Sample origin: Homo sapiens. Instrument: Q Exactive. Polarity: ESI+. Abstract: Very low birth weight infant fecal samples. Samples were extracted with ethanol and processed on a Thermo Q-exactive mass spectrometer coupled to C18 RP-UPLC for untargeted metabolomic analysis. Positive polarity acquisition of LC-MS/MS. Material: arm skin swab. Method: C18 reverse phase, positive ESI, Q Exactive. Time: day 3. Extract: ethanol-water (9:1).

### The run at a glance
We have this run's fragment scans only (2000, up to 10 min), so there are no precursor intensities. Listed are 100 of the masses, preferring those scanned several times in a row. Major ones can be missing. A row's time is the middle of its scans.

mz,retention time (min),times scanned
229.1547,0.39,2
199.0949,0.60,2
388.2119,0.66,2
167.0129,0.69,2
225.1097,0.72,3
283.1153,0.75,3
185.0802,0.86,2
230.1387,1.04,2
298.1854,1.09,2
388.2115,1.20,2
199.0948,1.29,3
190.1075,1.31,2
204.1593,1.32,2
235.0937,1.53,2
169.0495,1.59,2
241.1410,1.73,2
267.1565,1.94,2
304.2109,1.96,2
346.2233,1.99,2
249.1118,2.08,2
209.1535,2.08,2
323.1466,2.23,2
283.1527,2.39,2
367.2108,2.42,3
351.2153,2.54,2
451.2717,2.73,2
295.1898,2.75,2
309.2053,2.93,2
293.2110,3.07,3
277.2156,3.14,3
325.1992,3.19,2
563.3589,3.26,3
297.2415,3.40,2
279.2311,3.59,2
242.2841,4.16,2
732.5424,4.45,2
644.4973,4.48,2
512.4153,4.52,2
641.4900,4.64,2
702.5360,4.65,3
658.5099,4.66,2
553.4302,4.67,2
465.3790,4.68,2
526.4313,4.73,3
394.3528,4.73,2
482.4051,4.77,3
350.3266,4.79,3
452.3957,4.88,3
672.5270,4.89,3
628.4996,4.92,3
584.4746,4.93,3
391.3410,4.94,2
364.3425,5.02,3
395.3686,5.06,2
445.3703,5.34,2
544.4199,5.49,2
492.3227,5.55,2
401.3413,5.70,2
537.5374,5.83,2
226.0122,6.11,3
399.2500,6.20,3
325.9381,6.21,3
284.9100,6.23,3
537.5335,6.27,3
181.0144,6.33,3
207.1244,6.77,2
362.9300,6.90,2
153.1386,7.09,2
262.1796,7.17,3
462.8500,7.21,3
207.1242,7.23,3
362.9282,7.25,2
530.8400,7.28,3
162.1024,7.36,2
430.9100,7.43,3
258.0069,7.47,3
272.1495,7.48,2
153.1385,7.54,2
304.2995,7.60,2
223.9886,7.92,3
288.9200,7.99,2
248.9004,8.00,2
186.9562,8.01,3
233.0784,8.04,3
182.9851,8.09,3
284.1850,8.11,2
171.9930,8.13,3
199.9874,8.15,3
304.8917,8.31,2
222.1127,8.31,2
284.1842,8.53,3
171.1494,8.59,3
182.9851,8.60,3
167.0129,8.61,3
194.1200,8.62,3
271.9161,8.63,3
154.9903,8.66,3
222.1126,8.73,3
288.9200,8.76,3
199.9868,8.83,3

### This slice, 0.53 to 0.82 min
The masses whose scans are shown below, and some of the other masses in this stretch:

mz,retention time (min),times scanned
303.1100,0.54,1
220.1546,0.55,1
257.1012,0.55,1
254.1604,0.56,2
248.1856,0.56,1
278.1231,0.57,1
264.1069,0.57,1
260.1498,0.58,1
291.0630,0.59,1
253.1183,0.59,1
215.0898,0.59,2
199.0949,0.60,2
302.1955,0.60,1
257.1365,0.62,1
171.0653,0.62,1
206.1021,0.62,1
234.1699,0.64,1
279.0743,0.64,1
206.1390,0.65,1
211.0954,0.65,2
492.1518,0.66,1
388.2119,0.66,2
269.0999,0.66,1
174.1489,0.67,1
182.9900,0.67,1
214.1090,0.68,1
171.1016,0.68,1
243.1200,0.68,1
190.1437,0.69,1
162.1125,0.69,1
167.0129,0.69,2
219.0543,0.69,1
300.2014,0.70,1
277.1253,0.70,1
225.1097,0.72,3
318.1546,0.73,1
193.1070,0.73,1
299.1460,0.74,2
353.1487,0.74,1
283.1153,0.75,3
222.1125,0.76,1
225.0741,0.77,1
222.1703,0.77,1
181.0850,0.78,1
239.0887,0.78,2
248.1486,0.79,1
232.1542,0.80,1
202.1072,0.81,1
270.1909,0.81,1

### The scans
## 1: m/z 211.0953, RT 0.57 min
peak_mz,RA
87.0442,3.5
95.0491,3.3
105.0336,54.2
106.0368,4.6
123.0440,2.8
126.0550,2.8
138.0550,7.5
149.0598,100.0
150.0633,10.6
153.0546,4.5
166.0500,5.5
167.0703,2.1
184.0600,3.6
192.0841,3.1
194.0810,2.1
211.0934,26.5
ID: Tentatively 2-(2-Hydroxyethoxy)ethyl benzoate, O=C(OCCOCCO)c1ccccc1 or a related isomer (C11H14O4, [M+H]+). Estimated probability 0.52.
Peak assignments: 153.0546 = C8H9O3+ loss of C3H6O; 149.0598 = C9H9O2+ loss of C2H6O2; 105.0336 = C7H5O+
Candidates for C11H14O4 [M+H]+, with the chance of each: 2-(2-Hydroxyethoxy)ethyl benzoate, O=C(OCCOCCO)c1ccccc1 (0.43); other (0.57)

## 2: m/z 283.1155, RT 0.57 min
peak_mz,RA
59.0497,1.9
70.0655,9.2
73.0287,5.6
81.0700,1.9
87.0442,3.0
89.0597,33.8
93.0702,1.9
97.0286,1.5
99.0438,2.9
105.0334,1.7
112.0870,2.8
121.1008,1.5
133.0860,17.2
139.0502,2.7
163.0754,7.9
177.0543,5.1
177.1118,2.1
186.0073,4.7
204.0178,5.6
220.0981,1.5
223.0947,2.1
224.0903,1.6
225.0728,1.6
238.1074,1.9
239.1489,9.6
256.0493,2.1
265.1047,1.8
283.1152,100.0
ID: By mass alone: 139.0502 C6H7N2O2+, 93.0702 C7H9+, 89.0597 C4H9O2+, 87.0442 C4H7O2+, 81.0700 C6H9+, 73.0287 C3H5O2+, 70.0655 C4H8N+, 59.0497 C3H7O+. No confident formula. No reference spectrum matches.

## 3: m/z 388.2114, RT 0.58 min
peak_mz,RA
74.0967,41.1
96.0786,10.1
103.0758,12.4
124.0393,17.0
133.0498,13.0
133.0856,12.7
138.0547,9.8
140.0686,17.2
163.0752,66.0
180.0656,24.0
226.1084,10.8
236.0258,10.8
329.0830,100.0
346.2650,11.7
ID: Ion formula probably C22H30NO5+. Estimated probability 0.64.
Peak assignments: 226.1084 = C11H16NO4+; 180.0656 = C9H10NO3+; 163.0752 = C10H11O2+; 138.0547 = C7H8NO2+; 133.0498 = C5H9O4+; 124.0393 = C6H6NO2+; 103.0758 = C5H11O2+; 74.0967 = C4H12N+

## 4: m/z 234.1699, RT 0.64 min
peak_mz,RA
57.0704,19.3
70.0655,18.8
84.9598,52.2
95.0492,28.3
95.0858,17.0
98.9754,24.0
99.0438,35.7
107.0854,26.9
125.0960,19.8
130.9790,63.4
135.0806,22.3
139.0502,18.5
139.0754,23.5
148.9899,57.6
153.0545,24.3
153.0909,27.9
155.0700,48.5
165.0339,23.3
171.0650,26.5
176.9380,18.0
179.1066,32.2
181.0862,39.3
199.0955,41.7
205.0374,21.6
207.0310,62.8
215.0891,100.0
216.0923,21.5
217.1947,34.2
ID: Likely formula C11H20O4 ([M+NH4]+, ion C11H24NO4+). Much of the strong signal is not assigned to this ion.

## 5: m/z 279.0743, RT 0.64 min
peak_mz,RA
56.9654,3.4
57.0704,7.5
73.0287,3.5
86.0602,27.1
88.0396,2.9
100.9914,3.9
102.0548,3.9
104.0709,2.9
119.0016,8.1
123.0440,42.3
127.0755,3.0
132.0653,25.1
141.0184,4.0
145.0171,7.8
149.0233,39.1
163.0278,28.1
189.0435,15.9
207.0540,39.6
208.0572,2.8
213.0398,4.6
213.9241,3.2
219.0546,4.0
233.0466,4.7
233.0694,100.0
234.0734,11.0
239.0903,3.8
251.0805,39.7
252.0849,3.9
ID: Neutral losses: CO to 251.0805, CH2O2 to 233.0694. By mass alone: 132.0653 C5H10NO3+, 86.0602 C4H8NO+, 57.0704 C4H9+. Ranked ion formulas (unconfirmed): C10H16ClN2O5+ 0.09. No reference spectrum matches.

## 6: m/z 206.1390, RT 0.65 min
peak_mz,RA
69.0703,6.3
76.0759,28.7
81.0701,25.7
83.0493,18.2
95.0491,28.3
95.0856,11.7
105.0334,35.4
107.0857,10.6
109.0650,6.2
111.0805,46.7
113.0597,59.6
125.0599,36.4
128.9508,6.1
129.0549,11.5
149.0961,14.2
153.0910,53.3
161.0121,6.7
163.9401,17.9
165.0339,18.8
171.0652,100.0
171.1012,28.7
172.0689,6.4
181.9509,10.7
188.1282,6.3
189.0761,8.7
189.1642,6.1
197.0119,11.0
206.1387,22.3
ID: Ion formula probably C9H20NO4+. Estimated probability 0.81.
Peak assignments: 206.1387 = C9H20NO4+ precursor; 188.1282 = C9H18NO3+ loss of H2O; 171.1012 = C9H15O3+ loss of H2O + NH3; 153.0910 = C9H13O2+ loss of 2 H2O + NH3; 129.0549 = C6H9O3+; 125.0599 = C7H9O2+; 113.0597 = C6H9O2+; 111.0805 = C7H11O+; 109.0650 = C7H9O+; 107.0857 = C8H11+; 105.0334 = C7H5O+; 95.0856 = C7H11+; 95.0491 = C6H7O+; 83.0493 = C5H7O+; 81.0701 = C6H9+; 69.0703 = C5H9+

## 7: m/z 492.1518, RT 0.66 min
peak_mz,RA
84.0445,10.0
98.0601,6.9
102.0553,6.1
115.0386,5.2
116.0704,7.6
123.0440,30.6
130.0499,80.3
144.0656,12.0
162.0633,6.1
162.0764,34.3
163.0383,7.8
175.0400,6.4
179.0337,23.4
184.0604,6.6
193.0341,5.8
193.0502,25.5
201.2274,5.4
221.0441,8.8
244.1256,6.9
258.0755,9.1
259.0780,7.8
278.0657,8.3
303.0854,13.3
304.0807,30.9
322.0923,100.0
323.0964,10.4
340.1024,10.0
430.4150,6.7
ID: By mass alone: 144.0656 C6H10NO3+, 130.0499 C5H8NO3+, 116.0704 C5H10NO2+, 115.0386 C5H7O3+, 102.0553 C4H8NO2+, 84.0445 C4H6NO+. Ranked ion formulas (unconfirmed): C23H26NO11+ 0.21; C20H30NO11S+ 0.10. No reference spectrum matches.

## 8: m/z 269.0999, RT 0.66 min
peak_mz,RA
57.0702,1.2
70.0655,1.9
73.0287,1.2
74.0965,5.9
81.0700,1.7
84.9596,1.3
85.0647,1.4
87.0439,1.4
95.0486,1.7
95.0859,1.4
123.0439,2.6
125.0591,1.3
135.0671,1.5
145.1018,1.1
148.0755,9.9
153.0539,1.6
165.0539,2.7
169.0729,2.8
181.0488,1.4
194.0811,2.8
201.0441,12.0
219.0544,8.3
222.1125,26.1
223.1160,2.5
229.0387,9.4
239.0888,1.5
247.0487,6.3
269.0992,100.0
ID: Ion formula probably C11H18NaO6+. This scan alone may not settle the call.

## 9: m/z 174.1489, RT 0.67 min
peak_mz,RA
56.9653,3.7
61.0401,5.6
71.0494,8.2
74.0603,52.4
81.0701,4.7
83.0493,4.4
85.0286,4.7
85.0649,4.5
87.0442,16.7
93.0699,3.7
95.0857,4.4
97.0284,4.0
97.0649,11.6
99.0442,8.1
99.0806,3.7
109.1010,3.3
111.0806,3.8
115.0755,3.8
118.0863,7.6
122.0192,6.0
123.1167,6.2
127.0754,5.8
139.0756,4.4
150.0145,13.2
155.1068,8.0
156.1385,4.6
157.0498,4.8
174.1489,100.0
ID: [M+H]+ of C9H19NO2; best candidate, uncertain: CC1(C)CC(O)CC(C)(C)N1O. Estimated probability 0.54.
Peak assignments: 174.1489 = C9H20NO2+ precursor; 156.1385 = C9H18NO+ loss of H2O; 118.0863 = C5H12NO2+ loss of C4H8; 115.0755 = C6H11O2+ loss of C3H9N; 111.0806 = C7H11O+; 109.1010 = C8H13+; 99.0806 = C6H11O+ loss of C3H9NO; 97.0649 = C6H9O+; 95.0857 = C7H11+; 93.0699 = C7H9+; 87.0442 = C4H7O2+ loss of C5H13N; 85.0649 = C5H9O+ loss of C4H11NO; 85.0286 = C4H5O2+; 83.0493 = C5H7O+; 81.0701 = C6H9+; 74.0603 = C3H8NO+; 71.0494 = C4H7O+
Candidates for C9H19NO2 [M+H]+, with the chance of each: CC1(C)CC(O)CC(C)(C)N1O (0.54); 3,3,7,7-tetramethyloxazepan-5-ol, CC1(C)CC(O)CC(C)(C)ON1 (0.03); other (0.43)

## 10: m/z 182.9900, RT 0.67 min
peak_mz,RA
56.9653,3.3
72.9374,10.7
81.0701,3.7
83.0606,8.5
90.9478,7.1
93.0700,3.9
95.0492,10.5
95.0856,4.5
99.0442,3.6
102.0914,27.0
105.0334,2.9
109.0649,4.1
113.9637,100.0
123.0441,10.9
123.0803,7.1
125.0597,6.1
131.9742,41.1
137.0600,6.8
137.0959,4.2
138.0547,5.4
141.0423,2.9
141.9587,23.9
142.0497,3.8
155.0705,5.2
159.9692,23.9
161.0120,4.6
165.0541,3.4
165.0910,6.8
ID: Reads as inorganic or metal-containing ion. This scan alone may not settle the call. Estimated probability 0.78.

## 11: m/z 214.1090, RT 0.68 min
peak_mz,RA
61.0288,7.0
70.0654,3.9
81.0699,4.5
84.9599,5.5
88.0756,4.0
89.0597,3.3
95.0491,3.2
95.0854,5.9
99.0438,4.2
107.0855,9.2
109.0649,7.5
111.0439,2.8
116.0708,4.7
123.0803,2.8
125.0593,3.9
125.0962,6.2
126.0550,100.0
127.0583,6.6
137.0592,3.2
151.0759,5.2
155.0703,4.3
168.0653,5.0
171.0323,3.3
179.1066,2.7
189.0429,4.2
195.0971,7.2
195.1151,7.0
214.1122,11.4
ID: By mass alone: 107.0855 C8H11+, 95.0854 C7H11+, 61.0288 C2H5O2+. No confident formula. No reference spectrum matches.

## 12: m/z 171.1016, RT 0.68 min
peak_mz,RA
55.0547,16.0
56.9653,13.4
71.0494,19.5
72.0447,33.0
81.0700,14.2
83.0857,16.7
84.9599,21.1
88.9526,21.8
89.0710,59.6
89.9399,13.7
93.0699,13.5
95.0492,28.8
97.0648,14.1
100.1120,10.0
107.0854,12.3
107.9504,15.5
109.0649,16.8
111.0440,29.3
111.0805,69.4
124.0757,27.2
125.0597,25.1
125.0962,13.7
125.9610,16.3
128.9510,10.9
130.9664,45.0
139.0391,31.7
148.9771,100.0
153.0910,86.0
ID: Likely formula C9H14O3 ([M+H]+, ion C9H15O3+).

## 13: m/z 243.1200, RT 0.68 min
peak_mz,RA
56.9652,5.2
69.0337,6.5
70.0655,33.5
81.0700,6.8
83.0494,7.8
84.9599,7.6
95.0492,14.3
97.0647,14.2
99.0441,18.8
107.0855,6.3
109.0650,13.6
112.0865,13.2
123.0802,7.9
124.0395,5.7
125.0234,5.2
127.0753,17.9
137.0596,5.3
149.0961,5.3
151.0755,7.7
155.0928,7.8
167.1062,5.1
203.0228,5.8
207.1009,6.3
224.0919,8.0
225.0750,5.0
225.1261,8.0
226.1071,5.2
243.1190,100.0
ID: By mass alone: 112.0865 C5H10N3+, 107.0855 C8H11+, 81.0700 C6H9+. No confident formula. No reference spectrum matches.

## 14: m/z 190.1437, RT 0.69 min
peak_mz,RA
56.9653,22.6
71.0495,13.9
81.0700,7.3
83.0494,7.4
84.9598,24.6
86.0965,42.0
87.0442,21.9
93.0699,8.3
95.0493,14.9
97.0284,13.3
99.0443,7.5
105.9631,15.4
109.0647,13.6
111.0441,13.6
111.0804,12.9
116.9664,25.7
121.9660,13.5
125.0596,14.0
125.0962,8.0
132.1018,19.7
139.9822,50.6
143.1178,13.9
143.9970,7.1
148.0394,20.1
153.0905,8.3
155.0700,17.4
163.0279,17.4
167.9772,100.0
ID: Ion formula probably C9H20NO3+. Much of the strong signal is not assigned to this ion.

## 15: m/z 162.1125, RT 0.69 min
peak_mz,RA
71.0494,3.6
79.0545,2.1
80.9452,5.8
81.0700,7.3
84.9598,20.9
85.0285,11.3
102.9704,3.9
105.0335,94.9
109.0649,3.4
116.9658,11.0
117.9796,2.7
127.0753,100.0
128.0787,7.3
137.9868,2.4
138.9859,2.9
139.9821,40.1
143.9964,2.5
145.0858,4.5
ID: Likely formula C7H12O3 ([M+NH4]+, ion C7H16NO3+). Much of the strong signal is not assigned to this ion.

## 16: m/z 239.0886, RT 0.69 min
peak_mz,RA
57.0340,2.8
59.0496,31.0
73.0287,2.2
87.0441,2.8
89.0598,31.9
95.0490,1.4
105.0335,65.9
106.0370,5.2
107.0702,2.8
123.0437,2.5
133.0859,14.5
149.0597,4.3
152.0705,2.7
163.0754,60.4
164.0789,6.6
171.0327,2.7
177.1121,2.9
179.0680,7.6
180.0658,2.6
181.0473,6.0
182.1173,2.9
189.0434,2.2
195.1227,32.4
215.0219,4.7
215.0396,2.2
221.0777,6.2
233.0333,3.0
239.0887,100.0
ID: Ion formula probably C10H16NaO5+. This scan alone may not settle the call. Estimated probability 0.76.
Peak assignments: 239.0887 = C10H16NaO5+ precursor; 221.0777 = C10H14NaO4+ loss of H2O; 181.0473 = C7H10NaO4+ loss of C3H6O; 179.0680 = C8H12NaO3+ loss of C2H4O2; 163.0754 = C10H11O2+; 149.0597 = C9H9O2+; 133.0859 = C6H13O3+; 107.0702 = C4H11O3+; 105.0335 = C7H5O+; 89.0598 = C4H9O2+; 87.0441 = C4H7O2+; 59.0496 = C3H7O+; 57.0340 = C3H5O+

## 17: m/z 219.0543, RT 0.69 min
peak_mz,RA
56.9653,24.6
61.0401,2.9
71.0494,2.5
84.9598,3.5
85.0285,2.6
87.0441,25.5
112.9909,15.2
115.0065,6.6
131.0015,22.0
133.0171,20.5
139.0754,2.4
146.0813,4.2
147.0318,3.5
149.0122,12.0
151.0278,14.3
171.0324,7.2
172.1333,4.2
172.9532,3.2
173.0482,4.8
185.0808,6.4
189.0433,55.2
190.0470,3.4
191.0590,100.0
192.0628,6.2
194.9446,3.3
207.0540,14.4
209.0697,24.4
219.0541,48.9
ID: Probably not a sample metabolite as such: calcium adduct ion, CaC7H15O5+. Estimated probability 0.96.

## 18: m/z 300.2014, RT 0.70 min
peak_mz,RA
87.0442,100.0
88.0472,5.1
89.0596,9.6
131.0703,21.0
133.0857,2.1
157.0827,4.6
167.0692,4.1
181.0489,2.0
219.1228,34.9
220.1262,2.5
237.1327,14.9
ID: [M+NH4]+ of C12H26O7; best candidate, uncertain: Hexaethylene glycol, OCCOCCOCCOCCOCCOCCO. Estimated probability 0.60.
Peak assignments: 237.1327 = C10H21O6+; 219.1228 = C10H19O5+; 131.0703 = C6H11O3+; 89.0596 = C4H9O2+; 87.0442 = C4H7O2+
Candidates for C12H26O7 [M+NH4]+, with the chance of each: Hexaethylene glycol, OCCOCCOCCOCCOCCOCCO (0.60); other (0.40)

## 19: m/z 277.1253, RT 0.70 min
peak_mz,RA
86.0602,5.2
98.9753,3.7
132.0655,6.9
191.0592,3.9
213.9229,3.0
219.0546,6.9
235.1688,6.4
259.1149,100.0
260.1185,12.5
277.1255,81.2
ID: Likely formula C10H22O7 ([M+Na]+, ion C10H22NaO7+). This scan alone may not settle the call. Estimated probability 0.81.
Peak assignments: 277.1255 = C10H22NaO7+ precursor; 259.1149 = C10H20NaO6+ loss of H2O

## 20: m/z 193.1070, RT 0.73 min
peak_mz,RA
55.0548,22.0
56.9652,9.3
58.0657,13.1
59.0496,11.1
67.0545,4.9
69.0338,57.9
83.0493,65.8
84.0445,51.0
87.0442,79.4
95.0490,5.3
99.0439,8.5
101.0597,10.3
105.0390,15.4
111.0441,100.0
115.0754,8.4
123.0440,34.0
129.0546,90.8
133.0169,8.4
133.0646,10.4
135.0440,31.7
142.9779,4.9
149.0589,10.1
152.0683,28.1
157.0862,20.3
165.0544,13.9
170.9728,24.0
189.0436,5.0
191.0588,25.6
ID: Likely formula C8H16O5 ([M+H]+, ion C8H17O5+). Estimated probability 0.73.
Peak assignments: 157.0862 = C8H13O3+ loss of 2 H2O; 129.0546 = C6H9O3+; 123.0440 = C7H7O2+; 115.0754 = C6H11O2+ loss of C2H6O3; 111.0441 = C6H7O2+; 101.0597 = C5H9O2+ loss of C3H8O3; 99.0439 = C5H7O2+; 95.0490 = C6H7O+; 87.0442 = C4H7O2+; 83.0493 = C5H7O+; 69.0338 = C4H5O+; 67.0545 = C5H7+; 59.0496 = C3H7O+; 55.0548 = C4H7+

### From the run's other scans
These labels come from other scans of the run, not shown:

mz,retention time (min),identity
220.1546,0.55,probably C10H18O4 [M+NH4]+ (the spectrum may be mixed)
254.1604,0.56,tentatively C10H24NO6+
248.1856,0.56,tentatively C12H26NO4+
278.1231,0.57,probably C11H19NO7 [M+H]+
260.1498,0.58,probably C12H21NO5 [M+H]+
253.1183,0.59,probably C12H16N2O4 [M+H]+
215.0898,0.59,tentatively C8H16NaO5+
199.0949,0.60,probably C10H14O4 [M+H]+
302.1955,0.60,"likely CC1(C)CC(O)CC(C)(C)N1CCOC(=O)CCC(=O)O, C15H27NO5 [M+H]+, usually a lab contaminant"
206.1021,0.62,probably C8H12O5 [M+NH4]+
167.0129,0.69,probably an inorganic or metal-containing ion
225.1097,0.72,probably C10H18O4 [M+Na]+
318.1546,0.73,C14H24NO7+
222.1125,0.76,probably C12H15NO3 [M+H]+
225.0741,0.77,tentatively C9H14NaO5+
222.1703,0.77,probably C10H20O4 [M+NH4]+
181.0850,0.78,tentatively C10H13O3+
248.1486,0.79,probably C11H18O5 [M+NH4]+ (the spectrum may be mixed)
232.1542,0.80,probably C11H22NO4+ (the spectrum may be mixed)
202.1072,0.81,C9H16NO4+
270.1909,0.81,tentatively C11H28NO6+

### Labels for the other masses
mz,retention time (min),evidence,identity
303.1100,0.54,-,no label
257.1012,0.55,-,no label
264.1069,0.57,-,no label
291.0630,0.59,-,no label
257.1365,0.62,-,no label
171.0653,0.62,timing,probably [M+H-H2O]+ of the molecule that gives 206.1021 (C8H12O5)
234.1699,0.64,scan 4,probably C11H20O4 [M+NH4]+ (the spectrum may be mixed)
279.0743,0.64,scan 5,no label
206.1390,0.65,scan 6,tentatively C9H20NO4+
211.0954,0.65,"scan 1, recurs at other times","tentatively 2-(2-Hydroxyethoxy)ethyl benzoate or an isomer, C11H14O4 [M+H]+, usually a lab contaminant (perhaps background, or a peak's tail)"
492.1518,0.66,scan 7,no label
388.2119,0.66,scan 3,tentatively C22H30NO5+
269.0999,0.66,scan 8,tentatively C11H18NaO6+
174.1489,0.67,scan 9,"tentatively CC1(C)CC(O)CC(C)(C)N1O, C9H19NO2 [M+H]+"
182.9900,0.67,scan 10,probably an inorganic or metal-containing ion
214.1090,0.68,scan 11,no label
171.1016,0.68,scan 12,probably C9H14O3 [M+H]+
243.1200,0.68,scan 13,no label
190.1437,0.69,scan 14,tentatively C9H20NO3+ (the spectrum may be mixed)
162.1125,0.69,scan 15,probably C7H12O3 [M+NH4]+ (the spectrum may be mixed)
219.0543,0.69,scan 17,probably a calcium adduct ion
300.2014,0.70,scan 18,"tentatively Hexaethylene glycol, C12H26O7 [M+NH4]+, usually a lab contaminant"
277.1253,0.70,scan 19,probably C10H22O7 [M+Na]+
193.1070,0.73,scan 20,probably C8H16O5 [M+H]+
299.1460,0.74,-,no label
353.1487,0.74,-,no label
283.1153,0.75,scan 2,no label
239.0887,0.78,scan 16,tentatively C10H16NaO5+

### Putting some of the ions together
- At 0.62 min, 2 masses probably come from one molecule, C8H12O5: 206.1021 [M+NH4]+ and 171.0653 [M+H-H2O]+.